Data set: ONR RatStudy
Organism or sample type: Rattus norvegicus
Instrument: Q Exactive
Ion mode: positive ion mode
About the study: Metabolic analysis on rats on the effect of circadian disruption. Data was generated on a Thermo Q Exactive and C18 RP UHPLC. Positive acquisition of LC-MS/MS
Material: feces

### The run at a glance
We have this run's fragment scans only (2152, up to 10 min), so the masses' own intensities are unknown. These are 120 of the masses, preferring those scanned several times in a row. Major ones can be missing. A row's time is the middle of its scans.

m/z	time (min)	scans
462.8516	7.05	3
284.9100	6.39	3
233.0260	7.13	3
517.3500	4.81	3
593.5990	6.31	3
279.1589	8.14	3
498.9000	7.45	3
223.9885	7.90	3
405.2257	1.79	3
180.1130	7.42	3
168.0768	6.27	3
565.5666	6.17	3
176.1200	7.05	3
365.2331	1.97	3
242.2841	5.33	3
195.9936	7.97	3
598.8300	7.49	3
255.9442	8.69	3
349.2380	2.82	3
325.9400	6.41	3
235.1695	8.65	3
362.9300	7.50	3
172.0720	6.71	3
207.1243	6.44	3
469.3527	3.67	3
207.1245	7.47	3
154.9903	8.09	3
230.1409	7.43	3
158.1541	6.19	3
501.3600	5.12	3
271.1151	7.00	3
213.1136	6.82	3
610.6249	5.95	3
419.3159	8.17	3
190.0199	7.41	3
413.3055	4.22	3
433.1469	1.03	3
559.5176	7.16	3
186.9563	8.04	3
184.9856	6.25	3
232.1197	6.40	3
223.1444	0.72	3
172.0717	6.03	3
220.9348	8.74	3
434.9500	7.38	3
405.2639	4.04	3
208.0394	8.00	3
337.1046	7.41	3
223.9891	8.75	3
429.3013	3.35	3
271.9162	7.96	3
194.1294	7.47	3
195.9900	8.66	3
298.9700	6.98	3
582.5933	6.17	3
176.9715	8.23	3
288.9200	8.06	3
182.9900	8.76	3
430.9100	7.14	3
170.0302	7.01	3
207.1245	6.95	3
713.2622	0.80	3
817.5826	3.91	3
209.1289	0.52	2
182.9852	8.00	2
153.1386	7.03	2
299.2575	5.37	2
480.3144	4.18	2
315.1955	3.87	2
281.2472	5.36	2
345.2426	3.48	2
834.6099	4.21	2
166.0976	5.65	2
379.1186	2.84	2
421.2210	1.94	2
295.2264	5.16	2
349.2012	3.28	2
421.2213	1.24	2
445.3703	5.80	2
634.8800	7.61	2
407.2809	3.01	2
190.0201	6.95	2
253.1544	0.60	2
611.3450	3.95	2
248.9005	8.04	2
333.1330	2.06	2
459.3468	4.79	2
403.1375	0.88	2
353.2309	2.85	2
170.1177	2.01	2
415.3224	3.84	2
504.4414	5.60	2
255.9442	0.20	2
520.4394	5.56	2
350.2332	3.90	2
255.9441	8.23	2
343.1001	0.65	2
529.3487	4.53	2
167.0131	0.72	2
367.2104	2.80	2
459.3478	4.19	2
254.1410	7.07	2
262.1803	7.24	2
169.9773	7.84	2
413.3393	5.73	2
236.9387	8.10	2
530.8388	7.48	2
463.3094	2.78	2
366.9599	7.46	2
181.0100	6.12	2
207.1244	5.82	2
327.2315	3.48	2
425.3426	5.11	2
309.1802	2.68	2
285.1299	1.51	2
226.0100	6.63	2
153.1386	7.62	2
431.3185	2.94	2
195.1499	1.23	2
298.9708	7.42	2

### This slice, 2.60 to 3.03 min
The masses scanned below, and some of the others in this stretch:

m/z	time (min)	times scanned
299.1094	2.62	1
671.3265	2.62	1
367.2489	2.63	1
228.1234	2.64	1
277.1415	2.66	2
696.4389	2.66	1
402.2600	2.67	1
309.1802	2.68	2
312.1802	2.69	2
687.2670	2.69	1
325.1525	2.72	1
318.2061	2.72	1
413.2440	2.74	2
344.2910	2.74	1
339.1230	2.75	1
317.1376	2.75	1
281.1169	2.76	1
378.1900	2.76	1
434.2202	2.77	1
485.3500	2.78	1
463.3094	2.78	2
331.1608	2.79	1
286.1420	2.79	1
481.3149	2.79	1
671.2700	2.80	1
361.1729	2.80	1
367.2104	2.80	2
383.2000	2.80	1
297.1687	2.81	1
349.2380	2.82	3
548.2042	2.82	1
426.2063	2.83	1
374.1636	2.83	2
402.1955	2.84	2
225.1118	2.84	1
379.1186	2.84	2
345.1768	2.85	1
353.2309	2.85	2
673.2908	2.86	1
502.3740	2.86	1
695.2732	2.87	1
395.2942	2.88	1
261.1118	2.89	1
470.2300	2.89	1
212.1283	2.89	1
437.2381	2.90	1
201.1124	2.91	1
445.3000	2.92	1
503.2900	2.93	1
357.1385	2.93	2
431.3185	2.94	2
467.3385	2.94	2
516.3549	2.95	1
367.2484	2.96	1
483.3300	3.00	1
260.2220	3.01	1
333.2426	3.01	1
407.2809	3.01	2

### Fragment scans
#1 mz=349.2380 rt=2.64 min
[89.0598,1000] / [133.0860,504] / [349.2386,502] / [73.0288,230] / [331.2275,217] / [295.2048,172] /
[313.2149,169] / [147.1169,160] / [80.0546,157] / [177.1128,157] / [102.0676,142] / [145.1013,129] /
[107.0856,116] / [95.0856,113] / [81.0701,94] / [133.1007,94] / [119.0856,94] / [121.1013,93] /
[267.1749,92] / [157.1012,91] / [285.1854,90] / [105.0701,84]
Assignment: Tentatively Alfadolone, CC12CC(=O)C3C(CCC4CC(O)CCC43C)C1CCC2C(=O)CO or a related isomer (C21H32O4, [M+H]+). Estimated probability 0.52.
Candidates for C21H32O4 [M+H]+, with the chance of each: Alfadolone, CC12CC(=O)C3C(CCC4CC(O)CCC43C)C1CCC2C(=O)CO: 0.30; CC(=O)C1CCC2C3CCC4CC(O)C(O)CC4(C)C3C(=O)CC12C: 0.08; CC(=O)C1(O)CCC2C3CCC4CC(O)CCC4(C)C3C(=O)CC21C: 0.08; CC(=O)C1CCC2(O)C1(C)CCC1C34CCC(O)CC3CCC12OC4: 0.05; other: 0.49
Peak assignments: 73.0288 C3H5O2+; 81.0701 C6H9+; 95.0856 C7H11+; 105.0701 C8H9+; 107.0856 C8H11+; 119.0856 C9H11+; 121.1013 C9H13+; 133.1007 C10H13+; 145.1013 C11H13+; 147.1169 C11H15+; 157.1012 C12H13+; 267.1749 C19H23O+; 285.1854 C19H25O2+; 295.2048 C21H27O+ loss of 3 H2O; 313.2149 C21H29O2+ loss of 2 H2O; 331.2275 C21H31O3+ loss of H2O; 349.2386 C21H33O4+ (precursor)

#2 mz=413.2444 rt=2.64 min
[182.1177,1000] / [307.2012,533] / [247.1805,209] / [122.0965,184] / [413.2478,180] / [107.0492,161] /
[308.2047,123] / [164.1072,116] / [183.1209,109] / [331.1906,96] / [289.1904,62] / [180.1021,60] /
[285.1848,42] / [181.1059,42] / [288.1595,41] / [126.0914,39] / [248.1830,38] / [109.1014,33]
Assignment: Best ion formula, uncertain: C24H33N2O4+. Estimated probability 0.79.
Peak assignments: 107.0492 C7H7O+; 122.0965 C8H12N+; 164.1072 C10H14NO+; 180.1021 C10H14NO2+; 182.1177 C10H16NO2+; 247.1805 C15H23N2O+; 285.1848 C19H25O2+; 288.1595 C17H22NO3+; 289.1904 C17H25N2O2+; 307.2012 C17H27N2O3+; 331.1906 C20H27O4+ loss of C4H6N2; 413.2478 C24H33N2O4+ (precursor)

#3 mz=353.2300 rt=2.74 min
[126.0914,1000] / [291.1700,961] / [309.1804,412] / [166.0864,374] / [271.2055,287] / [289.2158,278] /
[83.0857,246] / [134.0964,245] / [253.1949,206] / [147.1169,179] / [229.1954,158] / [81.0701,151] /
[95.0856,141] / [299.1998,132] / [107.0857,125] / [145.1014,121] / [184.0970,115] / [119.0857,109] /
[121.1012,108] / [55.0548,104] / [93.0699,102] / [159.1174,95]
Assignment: Ion formula C20H33O5+; adduct and structure open. A better scan would help confirm this. Much of the strong signal is not assigned to this ion.

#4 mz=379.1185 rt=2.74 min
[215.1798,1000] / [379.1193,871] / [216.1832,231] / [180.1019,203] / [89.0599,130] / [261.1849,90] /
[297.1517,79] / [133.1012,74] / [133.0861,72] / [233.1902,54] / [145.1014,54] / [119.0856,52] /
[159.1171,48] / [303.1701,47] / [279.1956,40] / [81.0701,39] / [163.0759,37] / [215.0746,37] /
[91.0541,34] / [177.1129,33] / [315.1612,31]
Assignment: Best ion formula, uncertain: C17H24NaO6S+. A better scan would help confirm this. Estimated probability 0.68.
Peak assignments: 89.0599 C4H9O2+; 119.0856 C9H11+; 133.0861 C6H13O3+; 133.1012 C10H13+; 145.1014 C11H13+; 159.1171 C12H15+; 215.1798 C16H23+; 379.1193 C17H24NaO6S+ (precursor)

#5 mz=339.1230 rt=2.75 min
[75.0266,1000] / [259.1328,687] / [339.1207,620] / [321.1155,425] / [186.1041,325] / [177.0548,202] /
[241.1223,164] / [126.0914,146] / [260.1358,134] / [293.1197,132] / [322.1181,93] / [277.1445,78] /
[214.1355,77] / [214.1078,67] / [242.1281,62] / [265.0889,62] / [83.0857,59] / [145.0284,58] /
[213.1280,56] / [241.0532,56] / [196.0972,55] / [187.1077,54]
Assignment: Ion formula C20H19O5+; adduct and structure open. A better scan would help confirm this.

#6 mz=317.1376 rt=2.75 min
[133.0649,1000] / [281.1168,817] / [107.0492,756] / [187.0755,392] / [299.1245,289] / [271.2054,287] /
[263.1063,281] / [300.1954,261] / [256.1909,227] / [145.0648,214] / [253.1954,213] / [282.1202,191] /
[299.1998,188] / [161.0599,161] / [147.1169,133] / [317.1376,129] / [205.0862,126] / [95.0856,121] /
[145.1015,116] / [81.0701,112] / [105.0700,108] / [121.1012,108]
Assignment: Likely formula C18H20O5 ([M+H]+, ion C18H21O5+). Estimated probability 0.75.
Peak assignments: 81.0701 C6H9+; 95.0856 C7H11+; 105.0700 C8H9+; 107.0492 C7H7O+; 121.1012 C9H13+; 133.0649 C9H9O+; 145.0648 C10H9O+; 145.1015 C11H13+; 147.1169 C11H15+; 161.0599 C10H9O2+; 187.0755 C12H11O2+; 205.0862 C12H13O3+; 263.1063 C18H15O2+ loss of 3 H2O; 281.1168 C18H17O3+ loss of 2 H2O; 317.1376 C18H21O5+ (precursor)

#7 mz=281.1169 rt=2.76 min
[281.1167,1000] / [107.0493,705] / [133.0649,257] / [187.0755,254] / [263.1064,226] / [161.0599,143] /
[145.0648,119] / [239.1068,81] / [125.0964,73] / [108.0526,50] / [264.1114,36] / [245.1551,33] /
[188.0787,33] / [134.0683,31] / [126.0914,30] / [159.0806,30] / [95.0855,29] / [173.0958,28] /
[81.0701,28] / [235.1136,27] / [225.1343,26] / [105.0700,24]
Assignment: Appears at about the same time as scan 6, and together they fit one molecule, C18H20O5, as [M+H]+ there and [M+H-2H2O]+ here. The ion is then C18H17O3+.
Candidates, with the chance of each: Enterolactone, O=C1OCC(Cc2cccc(O)c2)C1Cc1cccc(O)c1 as [M+H-H2O]+: 0.24; O=CC(=Cc1ccc(O)cc1)CC=Cc1ccc(O)cc1 as [M+H]+: 0.09; other: 0.67
Peak assignments: 95.0855 C7H11+; 107.0493 C7H7O+; 133.0649 C9H9O+; 145.0648 C10H9O+; 159.0806 C11H11O+; 161.0599 C10H9O2+; 187.0755 C12H11O2+ loss of C6H6O; 239.1068 C16H15O2+ loss of C2H2O; 263.1064 C18H15O2+ loss of H2O; 281.1167 C18H17O3+ (precursor)

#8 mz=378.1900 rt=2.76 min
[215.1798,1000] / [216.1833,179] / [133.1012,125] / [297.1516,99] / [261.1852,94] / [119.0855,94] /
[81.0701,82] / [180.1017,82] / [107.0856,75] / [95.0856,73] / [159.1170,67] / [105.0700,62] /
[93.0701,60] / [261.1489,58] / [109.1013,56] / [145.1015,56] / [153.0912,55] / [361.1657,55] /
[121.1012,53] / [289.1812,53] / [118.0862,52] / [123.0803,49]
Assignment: Formula candidates: C20H28NO6+, score 0.73. If C20H28NO6+: assigned ions: 361.1657 C20H25O6+, 289.1812 C18H25O3+, 261.1852 C17H25O2+, 261.1489 C16H21O3+, 215.1798 C16H23+, 180.1017 C10H14NO2+, 159.1170 C12H15+, 153.0912 C9H13O2+, 145.1015 C11H13+, 133.1012 C10H13+, 123.0803 C8H11O+, 121.1012 C9H13+, 119.0855 C9H11+, 109.1013 C8H13+, 107.0856 C8H11+, 105.0700 C8H9+, 95.0856 C7H11+, 93.0701 C7H9+, 81.0701 C6H9+.

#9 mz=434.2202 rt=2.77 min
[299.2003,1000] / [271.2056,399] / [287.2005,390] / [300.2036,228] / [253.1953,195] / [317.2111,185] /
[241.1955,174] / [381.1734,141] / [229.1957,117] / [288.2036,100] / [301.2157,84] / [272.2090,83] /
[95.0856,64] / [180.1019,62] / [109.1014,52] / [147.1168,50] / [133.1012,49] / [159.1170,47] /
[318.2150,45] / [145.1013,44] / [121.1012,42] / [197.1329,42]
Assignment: Small ions: 109.1014 C8H13+, 95.0856 C7H11+.

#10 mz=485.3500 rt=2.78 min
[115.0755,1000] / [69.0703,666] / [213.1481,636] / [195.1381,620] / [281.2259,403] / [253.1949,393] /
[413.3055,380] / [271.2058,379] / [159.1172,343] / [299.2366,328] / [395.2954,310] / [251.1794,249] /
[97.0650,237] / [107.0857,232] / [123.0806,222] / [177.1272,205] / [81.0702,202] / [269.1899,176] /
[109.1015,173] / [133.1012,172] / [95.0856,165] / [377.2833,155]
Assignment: Likely formula C27H48O7 ([M+H]+, ion C27H49O7+). Estimated probability 0.78.
Peak assignments: 69.0703 C5H9+; 81.0702 C6H9+; 95.0856 C7H11+; 97.0650 C6H9O+; 107.0857 C8H11+; 109.1015 C8H13+; 115.0755 C6H11O2+; 123.0806 C8H11O+; 133.1012 C10H13+; 159.1172 C12H15+; 177.1272 C12H17O+; 195.1381 C12H19O2+; 213.1481 C12H21O3+; 251.1794 C19H23+; 253.1949 C19H25+; 395.2954 C27H39O2+; 413.3055 C27H41O3+

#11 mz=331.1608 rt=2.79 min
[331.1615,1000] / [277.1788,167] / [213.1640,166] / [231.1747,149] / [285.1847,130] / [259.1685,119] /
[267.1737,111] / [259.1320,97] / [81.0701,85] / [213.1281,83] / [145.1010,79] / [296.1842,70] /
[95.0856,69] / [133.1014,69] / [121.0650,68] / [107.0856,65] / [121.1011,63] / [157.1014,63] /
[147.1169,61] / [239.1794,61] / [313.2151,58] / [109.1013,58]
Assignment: Small ions: 157.1014 C12H13+, 147.1169 C11H15+, 145.1010 C11H13+, 133.1014 C10H13+, 121.1011 C9H13+, 109.1013 C8H13+, 107.0856 C8H11+, 95.0856 C7H11+, 81.0701 C6H9+.

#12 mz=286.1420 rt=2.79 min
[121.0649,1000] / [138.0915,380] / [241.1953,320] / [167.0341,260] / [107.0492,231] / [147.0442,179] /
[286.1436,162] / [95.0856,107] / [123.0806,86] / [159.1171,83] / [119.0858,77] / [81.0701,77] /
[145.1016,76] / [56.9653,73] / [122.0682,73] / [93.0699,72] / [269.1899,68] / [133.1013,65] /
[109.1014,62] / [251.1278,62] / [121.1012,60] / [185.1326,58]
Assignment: [M+H]+ of C17H19NO3; best candidate, uncertain: 3-(4-hydroxyphenyl)-N-[2-(4-hydroxyphenyl)ethyl]propanamide, O=C(CCc1ccc(O)cc1)NCCc1ccc(O)cc1. Estimated probability 0.68. Likely class: Phenols.
Candidates for C17H19NO3 [M+H]+, with the chance of each: 3-(4-hydroxyphenyl)-N-[2-(4-hydroxyphenyl)ethyl]propanamide, O=C(CCc1ccc(O)cc1)NCCc1ccc(O)cc1: 0.68; other: 0.32
Peak assignments: 81.0701 C6H9+; 93.0699 C7H9+; 95.0856 C7H11+; 107.0492 C7H7O+; 109.1014 C8H13+; 119.0858 C9H11+; 121.0649 C8H9O+; 121.1012 C9H13+; 123.0806 C8H11O+; 133.1013 C10H13+; 138.0915 C8H12NO+; 145.1016 C11H13+; 147.0442 C9H7O2+; 159.1171 C12H15+; 185.1326 C14H17+; 286.1436 C17H20NO3+ (precursor)

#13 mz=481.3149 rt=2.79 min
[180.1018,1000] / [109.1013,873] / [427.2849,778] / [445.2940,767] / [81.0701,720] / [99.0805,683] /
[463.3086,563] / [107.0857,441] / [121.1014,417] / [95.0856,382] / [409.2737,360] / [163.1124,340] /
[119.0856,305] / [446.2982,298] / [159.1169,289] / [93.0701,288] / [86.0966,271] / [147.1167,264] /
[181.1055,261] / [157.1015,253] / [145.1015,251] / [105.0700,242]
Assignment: Precursor loses 2 H2O to 445.2940, 3 H2O to 427.2849. Small ions: 159.1169 C12H15+, 157.1015 C12H13+, 147.1167 C11H15+, 145.1015 C11H13+, 121.1014 C9H13+, 119.0856 C9H11+, 109.1013 C8H13+, 107.0857 C8H11+, 105.0700 C8H9+, 95.0856 C7H11+, 93.0701 C7H9+, 86.0966 C5H12N+, 81.0701 C6H9+. Often a marker: 86.0966 (leucine or isoleucine immonium); isomers are possible.

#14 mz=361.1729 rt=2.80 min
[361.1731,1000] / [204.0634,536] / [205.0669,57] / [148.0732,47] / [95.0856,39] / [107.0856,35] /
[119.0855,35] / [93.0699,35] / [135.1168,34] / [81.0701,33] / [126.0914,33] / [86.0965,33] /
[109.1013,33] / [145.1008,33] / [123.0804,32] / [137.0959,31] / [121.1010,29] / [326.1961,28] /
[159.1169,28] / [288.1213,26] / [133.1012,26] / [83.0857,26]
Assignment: Best ion formula, uncertain: C17H26N2NaO5+. Another ion of the same compound would help confirm this. Estimated probability 0.64.
Peak assignments: 81.0701 C6H9+; 83.0857 C6H11+; 86.0965 C5H12N+; 93.0699 C7H9+; 95.0856 C7H11+; 107.0856 C8H11+; 109.1013 C8H13+; 119.0855 C9H11+; 121.1010 C9H13+; 123.0804 C8H11O+; 126.0914 C7H12NO+; 133.1012 C10H13+; 135.1168 C10H15+; 137.0959 C9H13O+; 145.1008 C11H13+; 148.0732 C7H11NNaO+; 159.1169 C12H15+; 204.0634 C9H11NNaO3+; 361.1731 C17H26N2NaO5+ (precursor)

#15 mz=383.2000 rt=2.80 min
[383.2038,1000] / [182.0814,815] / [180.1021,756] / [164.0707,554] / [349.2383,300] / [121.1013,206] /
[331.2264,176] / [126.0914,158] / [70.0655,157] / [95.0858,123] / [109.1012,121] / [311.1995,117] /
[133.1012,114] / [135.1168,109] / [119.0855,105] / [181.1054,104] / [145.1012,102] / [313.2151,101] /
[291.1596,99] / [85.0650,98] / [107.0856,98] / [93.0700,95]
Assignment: Formula candidates: C19H31N2O4S+, score 0.55. The first would be C19H30N2O4S as [M+H]+. If C19H31N2O4S+: fragment formulas: 291.1596 C17H23O4+, 182.0814 C9H12NO3+, 180.1021 C10H14NO2+, 164.0707 C9H10NO2+, 145.1012 C11H13+, 135.1168 C10H15+, 133.1012 C10H13+, 126.0914 C7H12NO+, 121.1013 C9H13+, 119.0855 C9H11+, 109.1012 C8H13+, 107.0856 C8H11+, 95.0858 C7H11+, 93.0700 C7H9+, 85.0650 C5H9O+, 70.0655 C4H8N+.

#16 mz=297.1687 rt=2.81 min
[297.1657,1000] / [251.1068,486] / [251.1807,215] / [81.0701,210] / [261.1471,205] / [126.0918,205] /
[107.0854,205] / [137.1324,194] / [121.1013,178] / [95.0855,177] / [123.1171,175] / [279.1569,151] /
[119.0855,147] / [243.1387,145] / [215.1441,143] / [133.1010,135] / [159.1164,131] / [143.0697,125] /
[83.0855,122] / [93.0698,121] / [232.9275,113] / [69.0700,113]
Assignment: Precursor loses H2O to 279.1569, 2 H2O to 261.1471, 3 H2O to 243.1387. Small ions: 159.1164 C12H15+, 137.1324 C10H17+, 133.1010 C10H13+, 123.1171 C9H15+, 121.1013 C9H13+, 119.0855 C9H11+, 107.0854 C8H11+, 95.0855 C7H11+, 93.0698 C7H9+, 83.0855 C6H11+, 81.0701 C6H9+, 69.0700 C5H9+.

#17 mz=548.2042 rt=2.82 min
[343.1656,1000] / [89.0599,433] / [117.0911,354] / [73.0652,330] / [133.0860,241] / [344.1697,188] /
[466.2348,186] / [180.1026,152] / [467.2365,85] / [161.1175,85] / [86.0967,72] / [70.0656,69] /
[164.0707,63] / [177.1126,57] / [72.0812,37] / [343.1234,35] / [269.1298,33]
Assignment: Small ions: 89.0599 C4H9O2+, 86.0967 C5H12N+, 70.0656 C4H8N+. Often a marker: 89.0599 (polyethylene glycol unit); isomers are possible.

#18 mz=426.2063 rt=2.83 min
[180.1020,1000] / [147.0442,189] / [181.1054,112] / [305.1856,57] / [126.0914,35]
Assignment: Formula candidates: C20H32N3O5S+, score 0.17.

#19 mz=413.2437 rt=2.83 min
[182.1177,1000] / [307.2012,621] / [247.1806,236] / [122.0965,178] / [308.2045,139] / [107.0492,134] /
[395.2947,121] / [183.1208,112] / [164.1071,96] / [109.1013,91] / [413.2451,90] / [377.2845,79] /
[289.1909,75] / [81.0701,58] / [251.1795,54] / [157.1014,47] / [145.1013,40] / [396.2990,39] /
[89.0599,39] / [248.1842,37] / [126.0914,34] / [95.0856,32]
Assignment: Best ion formula, uncertain: C24H33N2O4+. Estimated probability 0.79.
Peak assignments: 81.0701 C6H9+; 107.0492 C7H7O+; 109.1013 C8H13+; 122.0965 C8H12N+; 157.1014 C12H13+; 164.1071 C10H14NO+; 182.1177 C10H16NO2+; 247.1806 C15H23N2O+; 251.1795 C19H23+; 289.1909 C17H25N2O2+; 307.2012 C17H27N2O3+; 413.2451 C24H33N2O4+ (precursor)

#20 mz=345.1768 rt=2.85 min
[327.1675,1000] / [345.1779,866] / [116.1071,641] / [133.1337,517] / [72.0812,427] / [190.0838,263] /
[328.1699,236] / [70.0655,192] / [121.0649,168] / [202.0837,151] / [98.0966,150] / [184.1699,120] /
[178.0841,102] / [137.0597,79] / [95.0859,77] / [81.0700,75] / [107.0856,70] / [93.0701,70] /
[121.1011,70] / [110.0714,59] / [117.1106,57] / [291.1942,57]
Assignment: Precursor loses H2O to 327.1675. Small ions: 133.1337 C6H17N2O+, 121.1011 C9H13+, 107.0856 C8H11+, 98.0966 C6H12N+, 95.0859 C7H11+, 93.0701 C7H9+, 81.0700 C6H9+, 72.0812 C4H10N+, 70.0655 C4H8N+. Often a marker: 70.0655 (proline immonium); isomers are possible. Formula candidates: C14H25N4O6+, score 0.43.

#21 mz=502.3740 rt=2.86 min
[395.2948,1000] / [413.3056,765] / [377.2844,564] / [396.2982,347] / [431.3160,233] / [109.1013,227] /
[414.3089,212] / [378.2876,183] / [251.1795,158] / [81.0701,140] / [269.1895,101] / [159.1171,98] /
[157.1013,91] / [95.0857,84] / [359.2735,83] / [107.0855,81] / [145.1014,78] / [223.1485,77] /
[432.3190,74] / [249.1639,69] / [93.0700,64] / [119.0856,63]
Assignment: Appears at about the same time as scan 10, and the two masses fit one molecule, C27H48O7, as [M+H]+ there and [M+NH4]+ here. So this ion is probably C27H52NO7+.
Peak assignments: 81.0701 C6H9+; 93.0700 C7H9+; 95.0857 C7H11+; 107.0855 C8H11+; 109.1013 C8H13+; 119.0856 C9H11+; 145.1014 C11H13+; 157.1013 C12H13+; 159.1171 C12H15+; 223.1485 C17H19+; 249.1639 C19H21+; 251.1795 C19H23+; 269.1895 C19H25O+; 413.3056 C27H41O3+; 431.3160 C27H43O4+

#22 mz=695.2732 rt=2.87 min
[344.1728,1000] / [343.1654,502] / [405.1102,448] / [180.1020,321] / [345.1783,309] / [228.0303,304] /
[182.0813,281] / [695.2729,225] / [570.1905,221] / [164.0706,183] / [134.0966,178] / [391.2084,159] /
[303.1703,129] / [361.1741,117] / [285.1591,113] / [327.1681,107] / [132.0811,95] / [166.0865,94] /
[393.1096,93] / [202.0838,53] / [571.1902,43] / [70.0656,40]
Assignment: Small ions: 134.0966 C9H12N+, 132.0811 C9H10N+.

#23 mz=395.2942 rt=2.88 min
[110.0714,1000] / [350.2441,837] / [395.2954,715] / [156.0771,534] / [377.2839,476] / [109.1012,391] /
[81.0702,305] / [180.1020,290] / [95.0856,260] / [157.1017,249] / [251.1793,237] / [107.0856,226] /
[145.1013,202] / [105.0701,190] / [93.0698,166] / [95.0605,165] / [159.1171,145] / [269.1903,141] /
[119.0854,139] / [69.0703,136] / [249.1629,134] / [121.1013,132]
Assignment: Ion formula C27H39O2+; adduct and structure open. A better scan would help confirm this. Estimated probability 0.98.
Peak assignments: 69.0703 C5H9+; 81.0702 C6H9+; 93.0698 C7H9+; 95.0856 C7H11+; 105.0701 C8H9+; 107.0856 C8H11+; 109.1012 C8H13+; 119.0854 C9H11+; 121.1013 C9H13+; 145.1013 C11H13+; 157.1017 C12H13+; 159.1171 C12H15+; 249.1629 C19H21+; 251.1793 C19H23+; 269.1903 C19H25O+; 377.2839 C27H37O+ loss of H2O; 395.2954 C27H39O2+ (precursor)

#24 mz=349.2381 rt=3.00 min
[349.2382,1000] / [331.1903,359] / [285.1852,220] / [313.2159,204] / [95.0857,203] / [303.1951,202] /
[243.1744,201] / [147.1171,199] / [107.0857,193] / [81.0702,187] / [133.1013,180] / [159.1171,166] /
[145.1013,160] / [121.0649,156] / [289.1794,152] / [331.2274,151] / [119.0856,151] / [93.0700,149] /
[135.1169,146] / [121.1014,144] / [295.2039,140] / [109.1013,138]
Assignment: Ion formula C21H33O4+; adduct and structure open. Estimated probability 1.00. Likely class: Steroids and steroid derivatives.
Peak assignments: 81.0702 C6H9+; 93.0700 C7H9+; 95.0857 C7H11+; 107.0857 C8H11+; 109.1013 C8H13+; 119.0856 C9H11+; 121.0649 C8H9O+; 121.1014 C9H13+; 133.1013 C10H13+; 135.1169 C10H15+; 145.1013 C11H13+; 147.1171 C11H15+; 159.1171 C12H15+; 243.1744 C17H23O+; 285.1852 C19H25O2+; 289.1794 C18H25O3+ loss of C3H8O; 295.2039 C21H27O+ loss of 3 H2O; 303.1951 C19H27O3+ loss of C2H6O; 313.2159 C21H29O2+ loss of 2 H2O; 331.2274 C21H31O3+ loss of H2O; 349.2382 C21H33O4+ (precursor)

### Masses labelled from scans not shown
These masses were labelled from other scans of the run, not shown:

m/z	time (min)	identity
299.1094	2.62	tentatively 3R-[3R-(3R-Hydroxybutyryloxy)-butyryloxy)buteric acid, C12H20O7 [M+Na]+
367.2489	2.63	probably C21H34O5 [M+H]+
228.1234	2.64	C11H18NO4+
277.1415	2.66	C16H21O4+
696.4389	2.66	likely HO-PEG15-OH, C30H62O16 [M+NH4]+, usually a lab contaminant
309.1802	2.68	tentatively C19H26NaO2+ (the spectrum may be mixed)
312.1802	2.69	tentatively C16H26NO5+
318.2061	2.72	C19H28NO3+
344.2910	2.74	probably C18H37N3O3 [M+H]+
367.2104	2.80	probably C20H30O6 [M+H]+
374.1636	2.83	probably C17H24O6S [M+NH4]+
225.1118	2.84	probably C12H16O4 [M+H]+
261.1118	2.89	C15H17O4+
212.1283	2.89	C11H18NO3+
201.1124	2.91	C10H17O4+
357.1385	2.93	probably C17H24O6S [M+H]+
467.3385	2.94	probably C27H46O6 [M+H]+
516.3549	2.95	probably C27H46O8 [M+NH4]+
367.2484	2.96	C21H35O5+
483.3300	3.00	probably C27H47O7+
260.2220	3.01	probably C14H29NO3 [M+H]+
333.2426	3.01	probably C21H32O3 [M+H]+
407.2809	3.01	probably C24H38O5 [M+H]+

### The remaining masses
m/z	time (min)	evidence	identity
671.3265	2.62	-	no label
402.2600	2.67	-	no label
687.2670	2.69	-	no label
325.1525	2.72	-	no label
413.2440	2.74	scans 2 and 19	tentatively C24H33N2O4+
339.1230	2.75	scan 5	probably C20H19O5+
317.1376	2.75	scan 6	probably C18H20O5 [M+H]+
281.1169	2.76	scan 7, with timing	probably [M+H-2H2O]+ of the molecule that gives 317.1376 (C18H20O5)
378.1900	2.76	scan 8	no label
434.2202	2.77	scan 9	no label
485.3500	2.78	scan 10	probably C27H48O7 [M+H]+
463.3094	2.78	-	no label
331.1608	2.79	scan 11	no label
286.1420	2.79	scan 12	tentatively 3-(4-hydroxyphenyl)-N-[2-(4-hydroxyphenyl)ethyl]propanamide, C17H19NO3 [M+H]+
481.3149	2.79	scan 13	no label
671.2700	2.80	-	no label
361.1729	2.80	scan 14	tentatively C17H26N2NaO5+
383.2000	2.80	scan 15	no label
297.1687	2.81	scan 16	no label
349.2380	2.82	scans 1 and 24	tentatively Alfadolone or an isomer, C21H32O4 [M+H]+
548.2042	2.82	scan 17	no label
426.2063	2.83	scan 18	no label
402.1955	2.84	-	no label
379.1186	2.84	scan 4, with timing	probably [M+Na]+ of the molecule that gives 374.1636 (C17H24O6S)
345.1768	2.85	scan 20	no label
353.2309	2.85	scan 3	probably C20H33O5+ (the spectrum may be mixed)
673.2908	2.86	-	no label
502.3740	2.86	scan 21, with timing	probably [M+NH4]+ of the molecule that gives 485.3500 (C27H48O7)
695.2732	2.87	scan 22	no label
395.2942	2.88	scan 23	probably C27H39O2+
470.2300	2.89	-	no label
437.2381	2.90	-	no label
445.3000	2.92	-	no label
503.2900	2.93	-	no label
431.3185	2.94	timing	probably [M+H-2H2O]+ of the molecule that gives 467.3385 (C27H46O6)

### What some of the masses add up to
- At 2.75 min, 2 masses probably come from one molecule, C18H20O5: 317.1376 [M+H]+ and 281.1169 [M+H-2H2O]+.
- At 2.78 min, 2 masses probably come from one molecule, C27H48O7: 485.3500 [M+H]+ and 502.3740 [M+NH4]+.
- At 2.83 min, 2 masses probably come from one molecule, C17H24O6S: 374.1636 [M+NH4]+ and 379.1186 [M+Na]+.
- At 2.94 min, 2 masses probably come from one molecule, C27H46O6: 467.3385 [M+H]+ and 431.3185 [M+H-2H2O]+.